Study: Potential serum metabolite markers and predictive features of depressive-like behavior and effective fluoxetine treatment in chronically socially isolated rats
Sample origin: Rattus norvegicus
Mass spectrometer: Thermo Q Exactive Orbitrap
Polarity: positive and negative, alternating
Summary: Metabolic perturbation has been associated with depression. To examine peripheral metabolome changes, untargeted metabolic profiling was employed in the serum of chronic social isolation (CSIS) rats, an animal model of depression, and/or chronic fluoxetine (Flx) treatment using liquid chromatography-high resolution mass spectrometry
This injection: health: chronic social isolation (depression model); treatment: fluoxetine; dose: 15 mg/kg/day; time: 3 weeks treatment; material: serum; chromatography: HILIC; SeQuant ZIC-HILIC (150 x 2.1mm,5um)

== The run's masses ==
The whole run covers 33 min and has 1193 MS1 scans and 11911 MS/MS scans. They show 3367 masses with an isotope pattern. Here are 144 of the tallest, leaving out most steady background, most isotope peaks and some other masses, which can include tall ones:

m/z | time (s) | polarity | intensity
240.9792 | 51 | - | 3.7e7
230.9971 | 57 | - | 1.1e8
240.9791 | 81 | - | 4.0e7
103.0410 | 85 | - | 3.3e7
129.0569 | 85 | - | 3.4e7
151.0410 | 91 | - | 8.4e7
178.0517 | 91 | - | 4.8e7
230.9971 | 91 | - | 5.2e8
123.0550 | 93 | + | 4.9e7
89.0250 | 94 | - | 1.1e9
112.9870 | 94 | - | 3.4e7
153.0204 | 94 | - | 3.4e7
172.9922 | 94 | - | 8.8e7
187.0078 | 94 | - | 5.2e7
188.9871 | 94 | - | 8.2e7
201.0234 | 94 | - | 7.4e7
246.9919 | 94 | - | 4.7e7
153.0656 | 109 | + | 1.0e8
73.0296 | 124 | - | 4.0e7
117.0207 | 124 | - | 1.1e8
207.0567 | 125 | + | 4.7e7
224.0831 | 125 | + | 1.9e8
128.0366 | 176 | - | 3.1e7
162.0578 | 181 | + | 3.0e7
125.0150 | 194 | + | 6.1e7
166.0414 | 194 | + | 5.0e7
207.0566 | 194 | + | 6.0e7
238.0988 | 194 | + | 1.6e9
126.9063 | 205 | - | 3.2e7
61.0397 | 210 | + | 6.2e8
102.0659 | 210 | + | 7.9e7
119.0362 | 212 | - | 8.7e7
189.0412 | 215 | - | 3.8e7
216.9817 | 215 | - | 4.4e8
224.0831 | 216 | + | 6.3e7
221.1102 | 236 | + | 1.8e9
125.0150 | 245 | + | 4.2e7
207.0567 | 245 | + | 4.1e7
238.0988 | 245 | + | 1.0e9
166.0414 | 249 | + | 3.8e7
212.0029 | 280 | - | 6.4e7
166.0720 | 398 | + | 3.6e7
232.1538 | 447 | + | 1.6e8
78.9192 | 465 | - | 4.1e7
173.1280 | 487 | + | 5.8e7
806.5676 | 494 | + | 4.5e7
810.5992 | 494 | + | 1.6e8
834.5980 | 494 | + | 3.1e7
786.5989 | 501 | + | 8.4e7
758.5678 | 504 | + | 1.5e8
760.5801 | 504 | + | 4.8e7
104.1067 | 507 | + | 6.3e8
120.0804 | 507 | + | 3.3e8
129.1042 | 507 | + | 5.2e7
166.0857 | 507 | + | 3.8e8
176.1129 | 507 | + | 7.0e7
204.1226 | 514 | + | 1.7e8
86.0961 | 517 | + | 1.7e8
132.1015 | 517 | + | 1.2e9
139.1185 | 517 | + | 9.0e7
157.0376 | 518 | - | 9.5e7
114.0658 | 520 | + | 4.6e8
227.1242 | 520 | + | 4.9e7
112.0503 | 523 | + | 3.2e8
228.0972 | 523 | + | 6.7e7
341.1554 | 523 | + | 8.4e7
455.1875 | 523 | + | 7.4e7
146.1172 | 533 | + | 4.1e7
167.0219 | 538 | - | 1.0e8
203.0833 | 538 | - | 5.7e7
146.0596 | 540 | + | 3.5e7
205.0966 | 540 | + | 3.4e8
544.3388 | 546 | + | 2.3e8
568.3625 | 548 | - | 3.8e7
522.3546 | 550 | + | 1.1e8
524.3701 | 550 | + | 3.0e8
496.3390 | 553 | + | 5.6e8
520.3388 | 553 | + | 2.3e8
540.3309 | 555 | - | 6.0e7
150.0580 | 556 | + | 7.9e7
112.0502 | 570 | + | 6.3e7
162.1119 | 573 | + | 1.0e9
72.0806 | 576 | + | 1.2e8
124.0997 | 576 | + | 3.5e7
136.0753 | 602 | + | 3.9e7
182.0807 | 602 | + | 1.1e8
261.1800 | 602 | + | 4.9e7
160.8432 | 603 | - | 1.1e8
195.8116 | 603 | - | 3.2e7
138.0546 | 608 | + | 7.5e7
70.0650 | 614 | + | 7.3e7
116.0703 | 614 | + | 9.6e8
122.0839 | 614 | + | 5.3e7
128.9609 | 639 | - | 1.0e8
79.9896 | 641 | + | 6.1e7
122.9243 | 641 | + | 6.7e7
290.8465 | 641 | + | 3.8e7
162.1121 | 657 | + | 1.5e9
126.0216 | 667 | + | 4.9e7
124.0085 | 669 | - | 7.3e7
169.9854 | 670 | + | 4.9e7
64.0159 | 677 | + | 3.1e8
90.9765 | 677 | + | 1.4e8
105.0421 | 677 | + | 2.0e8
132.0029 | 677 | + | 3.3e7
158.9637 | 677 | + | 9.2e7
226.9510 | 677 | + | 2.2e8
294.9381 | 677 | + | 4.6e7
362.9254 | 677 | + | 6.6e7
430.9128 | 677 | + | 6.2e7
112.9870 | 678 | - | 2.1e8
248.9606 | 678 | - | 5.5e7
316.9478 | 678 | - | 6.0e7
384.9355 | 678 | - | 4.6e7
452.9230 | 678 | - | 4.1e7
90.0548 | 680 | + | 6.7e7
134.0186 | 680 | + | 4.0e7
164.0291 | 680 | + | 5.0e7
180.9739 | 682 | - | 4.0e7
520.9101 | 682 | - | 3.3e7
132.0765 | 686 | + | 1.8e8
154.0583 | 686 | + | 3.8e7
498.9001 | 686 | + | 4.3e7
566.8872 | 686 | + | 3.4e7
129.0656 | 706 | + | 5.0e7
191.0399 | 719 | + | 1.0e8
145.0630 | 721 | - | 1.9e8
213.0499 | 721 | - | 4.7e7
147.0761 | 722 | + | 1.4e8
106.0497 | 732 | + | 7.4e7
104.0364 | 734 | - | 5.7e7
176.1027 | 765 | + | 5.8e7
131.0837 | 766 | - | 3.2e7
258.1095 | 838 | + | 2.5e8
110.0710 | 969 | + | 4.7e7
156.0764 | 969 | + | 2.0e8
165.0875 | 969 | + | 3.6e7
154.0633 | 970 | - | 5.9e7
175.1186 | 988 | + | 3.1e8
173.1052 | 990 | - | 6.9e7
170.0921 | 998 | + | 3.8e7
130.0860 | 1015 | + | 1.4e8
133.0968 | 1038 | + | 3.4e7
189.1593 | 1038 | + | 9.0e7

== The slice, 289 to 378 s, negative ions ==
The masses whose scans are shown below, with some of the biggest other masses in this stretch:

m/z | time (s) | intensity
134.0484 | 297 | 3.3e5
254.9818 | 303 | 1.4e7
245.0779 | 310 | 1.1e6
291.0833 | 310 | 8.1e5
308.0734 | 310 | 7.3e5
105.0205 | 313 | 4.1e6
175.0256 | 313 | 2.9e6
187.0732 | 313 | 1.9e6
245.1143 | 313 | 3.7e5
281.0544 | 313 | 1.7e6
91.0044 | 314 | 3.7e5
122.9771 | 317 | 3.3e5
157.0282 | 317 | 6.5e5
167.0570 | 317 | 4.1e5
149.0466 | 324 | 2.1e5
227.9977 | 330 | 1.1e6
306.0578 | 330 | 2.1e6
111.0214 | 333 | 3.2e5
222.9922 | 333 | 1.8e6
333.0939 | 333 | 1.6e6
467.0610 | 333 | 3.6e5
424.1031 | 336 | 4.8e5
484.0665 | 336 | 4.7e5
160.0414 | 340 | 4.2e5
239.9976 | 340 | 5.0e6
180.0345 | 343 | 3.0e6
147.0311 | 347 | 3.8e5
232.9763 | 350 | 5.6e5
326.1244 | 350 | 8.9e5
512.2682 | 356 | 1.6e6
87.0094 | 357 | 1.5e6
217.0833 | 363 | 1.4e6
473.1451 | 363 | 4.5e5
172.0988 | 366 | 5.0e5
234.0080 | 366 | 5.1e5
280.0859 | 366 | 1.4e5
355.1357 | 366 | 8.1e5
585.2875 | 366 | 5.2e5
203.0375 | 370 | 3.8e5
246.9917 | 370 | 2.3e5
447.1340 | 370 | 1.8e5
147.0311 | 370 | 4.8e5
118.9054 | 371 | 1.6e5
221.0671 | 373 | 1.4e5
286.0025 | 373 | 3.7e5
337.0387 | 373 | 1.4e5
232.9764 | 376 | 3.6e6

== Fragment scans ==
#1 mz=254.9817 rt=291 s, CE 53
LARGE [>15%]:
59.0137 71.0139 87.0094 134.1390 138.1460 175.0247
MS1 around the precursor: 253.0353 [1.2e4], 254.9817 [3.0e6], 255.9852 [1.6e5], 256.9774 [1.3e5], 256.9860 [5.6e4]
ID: C6H7O9S-; most likely C6H8O9S as [M-H]-. No structure assigned.
Possible structures for C6H8O9S [M-H]- (probability): ascorbic acid 2-sulfate, O=C1OC(C(O)CO)C(O)=C1OS(=O)(=O)O (0.43); Ascorbic acid 3-sulfate, O=C1OC(C(O)CO)C(OS(=O)(=O)O)=C1O (0.20); none of these (0.37)
Peak formulas, by exact mass: 59.0137 = C2H3O2-; 71.0139 = C3H3O2-; 87.0094 = C3H3O3-; 175.0247 = C6H7O6-

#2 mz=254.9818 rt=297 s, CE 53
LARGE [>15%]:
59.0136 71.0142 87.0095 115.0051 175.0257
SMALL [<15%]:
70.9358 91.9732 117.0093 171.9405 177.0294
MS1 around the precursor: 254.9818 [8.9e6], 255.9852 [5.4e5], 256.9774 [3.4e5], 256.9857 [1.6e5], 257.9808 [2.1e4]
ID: C6H7O9S-; most likely C6H8O9S as [M-H]-. No structure assigned.
Possible structures for C6H8O9S [M-H]- (probability): ascorbic acid 2-sulfate, O=C1OC(C(O)CO)C(O)=C1OS(=O)(=O)O (0.43); Ascorbic acid 3-sulfate, O=C1OC(C(O)CO)C(OS(=O)(=O)O)=C1O (0.20); none of these (0.37)
Peak formulas, by exact mass: 59.0136 = C2H3O2-; 71.0142 = C3H3O2-; 87.0095 = C3H3O3-; 175.0257 = C6H7O6-

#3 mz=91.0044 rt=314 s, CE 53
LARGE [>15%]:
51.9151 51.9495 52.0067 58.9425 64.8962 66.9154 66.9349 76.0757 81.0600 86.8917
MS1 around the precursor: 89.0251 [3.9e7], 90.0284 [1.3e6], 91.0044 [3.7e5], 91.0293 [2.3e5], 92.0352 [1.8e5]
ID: Reads as inorganic or metal-containing ion.

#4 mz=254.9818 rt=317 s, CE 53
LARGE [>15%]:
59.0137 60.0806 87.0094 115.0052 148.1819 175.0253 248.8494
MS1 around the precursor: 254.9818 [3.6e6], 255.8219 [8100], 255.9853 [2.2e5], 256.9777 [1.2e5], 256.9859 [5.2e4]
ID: C6H7O9S-; most likely C6H8O9S as [M-H]-. No structure assigned.
Possible structures for C6H8O9S [M-H]- (probability): ascorbic acid 2-sulfate, O=C1OC(C(O)CO)C(O)=C1OS(=O)(=O)O (0.43); Ascorbic acid 3-sulfate, O=C1OC(C(O)CO)C(OS(=O)(=O)O)=C1O (0.20); none of these (0.37)
Peak formulas, by exact mass: 59.0137 = C2H3O2-; 87.0094 = C3H3O3-; 175.0253 = C6H7O6-

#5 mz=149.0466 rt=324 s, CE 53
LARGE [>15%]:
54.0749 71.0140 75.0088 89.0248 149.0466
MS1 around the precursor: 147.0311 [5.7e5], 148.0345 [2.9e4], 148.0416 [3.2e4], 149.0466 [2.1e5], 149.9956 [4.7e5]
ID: Tentative composition C6H5N4O-. Much of the strong signal is not assigned to this ion.

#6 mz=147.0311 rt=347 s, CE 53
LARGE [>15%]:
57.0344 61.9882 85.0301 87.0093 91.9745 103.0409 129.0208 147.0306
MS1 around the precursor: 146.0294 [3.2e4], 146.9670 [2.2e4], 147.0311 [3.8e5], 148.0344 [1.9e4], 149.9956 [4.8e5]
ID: The ion is C5H7O5-.
Peak formulas, by exact mass: 57.0344 = C3H5O-; 85.0301 = C4H5O2-; 87.0093 = C3H3O3-; 103.0409 = C4H7O3-; 147.0306 = precursor

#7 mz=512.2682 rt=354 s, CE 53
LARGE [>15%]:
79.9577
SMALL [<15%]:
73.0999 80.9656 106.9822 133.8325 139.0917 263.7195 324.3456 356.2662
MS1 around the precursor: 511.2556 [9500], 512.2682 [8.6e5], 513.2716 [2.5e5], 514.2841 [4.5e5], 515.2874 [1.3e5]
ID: C26H42NO7S-; most likely C26H43NO7S as [M-H]-. No structure assigned. Class: Steroids and steroid derivatives.
Possible structures for C26H43NO7S [M-H]- (probability): CC(C=CC(=O)NCCS(=O)(=O)O)C1CCC2C3C(O)C(O)C4CC(O)CCC4(C)C3CCC12C (0.09); CC(CCC(=O)NCCS(=O)(=O)O)C1CCC2C3C(O)C=C4CC(O)CCC4(C)C3CC(O)C12C (in silico) (0.04); none of these (0.87)
Peak formulas, by exact mass: 80.9656 = HO3S-

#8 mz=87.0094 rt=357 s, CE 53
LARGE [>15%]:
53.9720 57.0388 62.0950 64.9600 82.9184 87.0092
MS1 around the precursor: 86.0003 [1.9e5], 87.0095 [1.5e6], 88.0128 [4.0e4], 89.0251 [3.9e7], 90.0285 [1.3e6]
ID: Reads as inorganic or metal-containing ion.

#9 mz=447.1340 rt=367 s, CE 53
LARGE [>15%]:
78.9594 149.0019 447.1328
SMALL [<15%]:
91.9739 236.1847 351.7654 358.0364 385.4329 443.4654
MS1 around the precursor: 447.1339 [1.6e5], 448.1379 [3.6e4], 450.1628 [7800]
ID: Candidate ion formulas, none certain: C21H29Cl2O6- 0.08.

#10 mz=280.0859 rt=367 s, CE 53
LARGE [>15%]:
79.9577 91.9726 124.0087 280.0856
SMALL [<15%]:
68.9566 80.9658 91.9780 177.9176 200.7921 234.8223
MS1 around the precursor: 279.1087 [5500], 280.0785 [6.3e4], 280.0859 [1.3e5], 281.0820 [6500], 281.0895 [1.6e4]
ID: Reads as calcium adduct ion (CaC12H18NO4-).

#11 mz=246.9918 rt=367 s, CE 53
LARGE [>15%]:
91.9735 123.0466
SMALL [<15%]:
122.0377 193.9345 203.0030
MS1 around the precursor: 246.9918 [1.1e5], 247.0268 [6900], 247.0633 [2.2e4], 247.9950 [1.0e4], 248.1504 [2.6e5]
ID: The ion is C8H7O7S-. This scan alone may not settle the call.

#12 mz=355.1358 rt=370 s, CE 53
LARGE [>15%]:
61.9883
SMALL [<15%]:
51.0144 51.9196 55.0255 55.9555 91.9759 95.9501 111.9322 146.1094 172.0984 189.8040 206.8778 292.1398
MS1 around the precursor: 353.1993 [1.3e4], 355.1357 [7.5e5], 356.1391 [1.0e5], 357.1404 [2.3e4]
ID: Candidate ion formulas, none certain: C12H23N2O10- 0.10.

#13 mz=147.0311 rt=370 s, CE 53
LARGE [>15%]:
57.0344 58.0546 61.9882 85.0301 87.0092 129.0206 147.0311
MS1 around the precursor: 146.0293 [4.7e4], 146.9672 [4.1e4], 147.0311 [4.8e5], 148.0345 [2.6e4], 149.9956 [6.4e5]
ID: The ion is C5H7O5-.
Peak formulas, by exact mass: 57.0344 = C3H5O-; 85.0301 = C4H5O2-; 87.0092 = C3H3O3-; 129.0206 = C5H5O4-; 147.0311 = precursor

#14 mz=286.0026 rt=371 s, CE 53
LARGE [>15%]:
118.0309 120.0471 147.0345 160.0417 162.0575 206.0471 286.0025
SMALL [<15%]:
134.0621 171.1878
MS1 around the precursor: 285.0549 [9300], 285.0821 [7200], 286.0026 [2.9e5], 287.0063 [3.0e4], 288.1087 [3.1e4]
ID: C10H8NO7S-; most likely C10H9NO7S as [M-H]-. No structure assigned.
Possible structures for C10H9NO7S [M-H]- (probability): O=C(O)CC1C(=O)Nc2ccc(OS(=O)(=O)O)cc21 (in silico) (0.14); none of these (0.86)
Peak formulas, by exact mass: 118.0309 = C7H4NO-; 134.0621 = C8H8NO-; 160.0417 = C9H6NO2-; 162.0575 = C9H8NO2-; 206.0471 = C10H8NO4-; 286.0025 = precursor

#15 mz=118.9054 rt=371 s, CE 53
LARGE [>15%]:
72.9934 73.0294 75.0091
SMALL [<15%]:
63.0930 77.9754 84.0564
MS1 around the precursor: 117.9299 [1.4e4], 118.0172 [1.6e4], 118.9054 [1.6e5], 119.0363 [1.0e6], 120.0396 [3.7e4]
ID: No annotation. The spectrum may be mixed.

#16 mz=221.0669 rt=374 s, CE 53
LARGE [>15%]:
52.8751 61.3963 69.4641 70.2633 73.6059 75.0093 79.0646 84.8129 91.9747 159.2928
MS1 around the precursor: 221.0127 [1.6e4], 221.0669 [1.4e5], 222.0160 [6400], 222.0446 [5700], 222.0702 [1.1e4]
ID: Tentative composition C8H13O7-. This scan alone may not settle the call. Much of the strong signal is not assigned to this ion.

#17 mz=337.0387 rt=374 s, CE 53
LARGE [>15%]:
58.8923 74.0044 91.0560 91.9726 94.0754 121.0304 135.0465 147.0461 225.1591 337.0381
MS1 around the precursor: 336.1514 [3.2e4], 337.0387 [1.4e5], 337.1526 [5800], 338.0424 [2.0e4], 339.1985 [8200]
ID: The ion is C15H13O7S-. This scan alone may not settle the call.

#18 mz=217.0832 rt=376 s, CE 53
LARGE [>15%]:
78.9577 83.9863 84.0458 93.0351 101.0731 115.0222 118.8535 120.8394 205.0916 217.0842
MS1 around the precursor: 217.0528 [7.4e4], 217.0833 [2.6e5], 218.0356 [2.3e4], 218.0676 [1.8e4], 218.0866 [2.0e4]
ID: [M-H]- of C8H14N2O5; best candidate, uncertain: N-lactoylglutamine, CC(O)C(=O)NC(CCC(N)=O)C(=O)O. Class: Carboxylic acids and derivatives. This scan alone may not settle the call.
Possible structures for C8H14N2O5 [M-H]- (probability): N-lactoylglutamine, CC(O)C(=O)NC(CCC(N)=O)C(=O)O (0.63); none of these (0.37)
Peak formulas, by exact mass: 83.9863 = C3O3-•; 84.0458 = C4H6NO-; 93.0351 = C6H5O-; 101.0731 = C4H9N2O-; 217.0842 = precursor

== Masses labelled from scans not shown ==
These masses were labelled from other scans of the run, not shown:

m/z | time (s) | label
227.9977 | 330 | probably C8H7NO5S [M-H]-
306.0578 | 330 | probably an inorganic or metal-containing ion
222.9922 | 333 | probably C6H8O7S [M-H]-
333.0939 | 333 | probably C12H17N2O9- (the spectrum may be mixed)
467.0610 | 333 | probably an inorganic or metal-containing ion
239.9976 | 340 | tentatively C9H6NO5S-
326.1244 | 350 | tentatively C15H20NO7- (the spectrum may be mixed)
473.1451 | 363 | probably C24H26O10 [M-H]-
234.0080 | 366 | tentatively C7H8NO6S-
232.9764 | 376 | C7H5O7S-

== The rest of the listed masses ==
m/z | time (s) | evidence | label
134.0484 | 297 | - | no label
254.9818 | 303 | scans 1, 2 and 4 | probably C6H8O9S [M-H]-
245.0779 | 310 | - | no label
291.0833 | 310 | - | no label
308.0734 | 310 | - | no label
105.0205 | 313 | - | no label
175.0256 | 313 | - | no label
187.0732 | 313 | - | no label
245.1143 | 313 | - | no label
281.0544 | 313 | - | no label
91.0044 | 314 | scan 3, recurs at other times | probably an inorganic or metal-containing ion (perhaps background, or a peak's tail)
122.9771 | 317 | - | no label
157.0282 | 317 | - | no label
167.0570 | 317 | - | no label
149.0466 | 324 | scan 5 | tentatively C6H5N4O- (the spectrum may be mixed)
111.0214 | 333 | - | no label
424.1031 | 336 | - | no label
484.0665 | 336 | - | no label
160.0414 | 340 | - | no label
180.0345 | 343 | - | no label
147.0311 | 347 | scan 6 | C5H7O5-
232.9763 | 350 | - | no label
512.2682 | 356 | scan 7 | probably C26H43NO7S [M-H]-
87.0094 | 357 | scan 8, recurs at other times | probably an inorganic or metal-containing ion (perhaps background, or a peak's tail)
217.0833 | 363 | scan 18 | tentatively N-lactoylglutamine, C8H14N2O5 [M-H]-
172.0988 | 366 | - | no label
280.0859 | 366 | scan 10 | probably a calcium adduct ion
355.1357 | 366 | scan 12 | no label
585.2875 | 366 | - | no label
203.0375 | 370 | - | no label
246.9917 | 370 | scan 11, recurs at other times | probably C8H7O7S- (perhaps background, or a peak's tail)
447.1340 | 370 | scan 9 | no label
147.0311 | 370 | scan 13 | C5H7O5-
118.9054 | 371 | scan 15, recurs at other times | no label (perhaps background, or a peak's tail)
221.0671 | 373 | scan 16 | tentatively C8H13O7- (the spectrum may be mixed)
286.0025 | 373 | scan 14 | probably C10H9NO7S [M-H]-
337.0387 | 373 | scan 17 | probably C15H13O7S-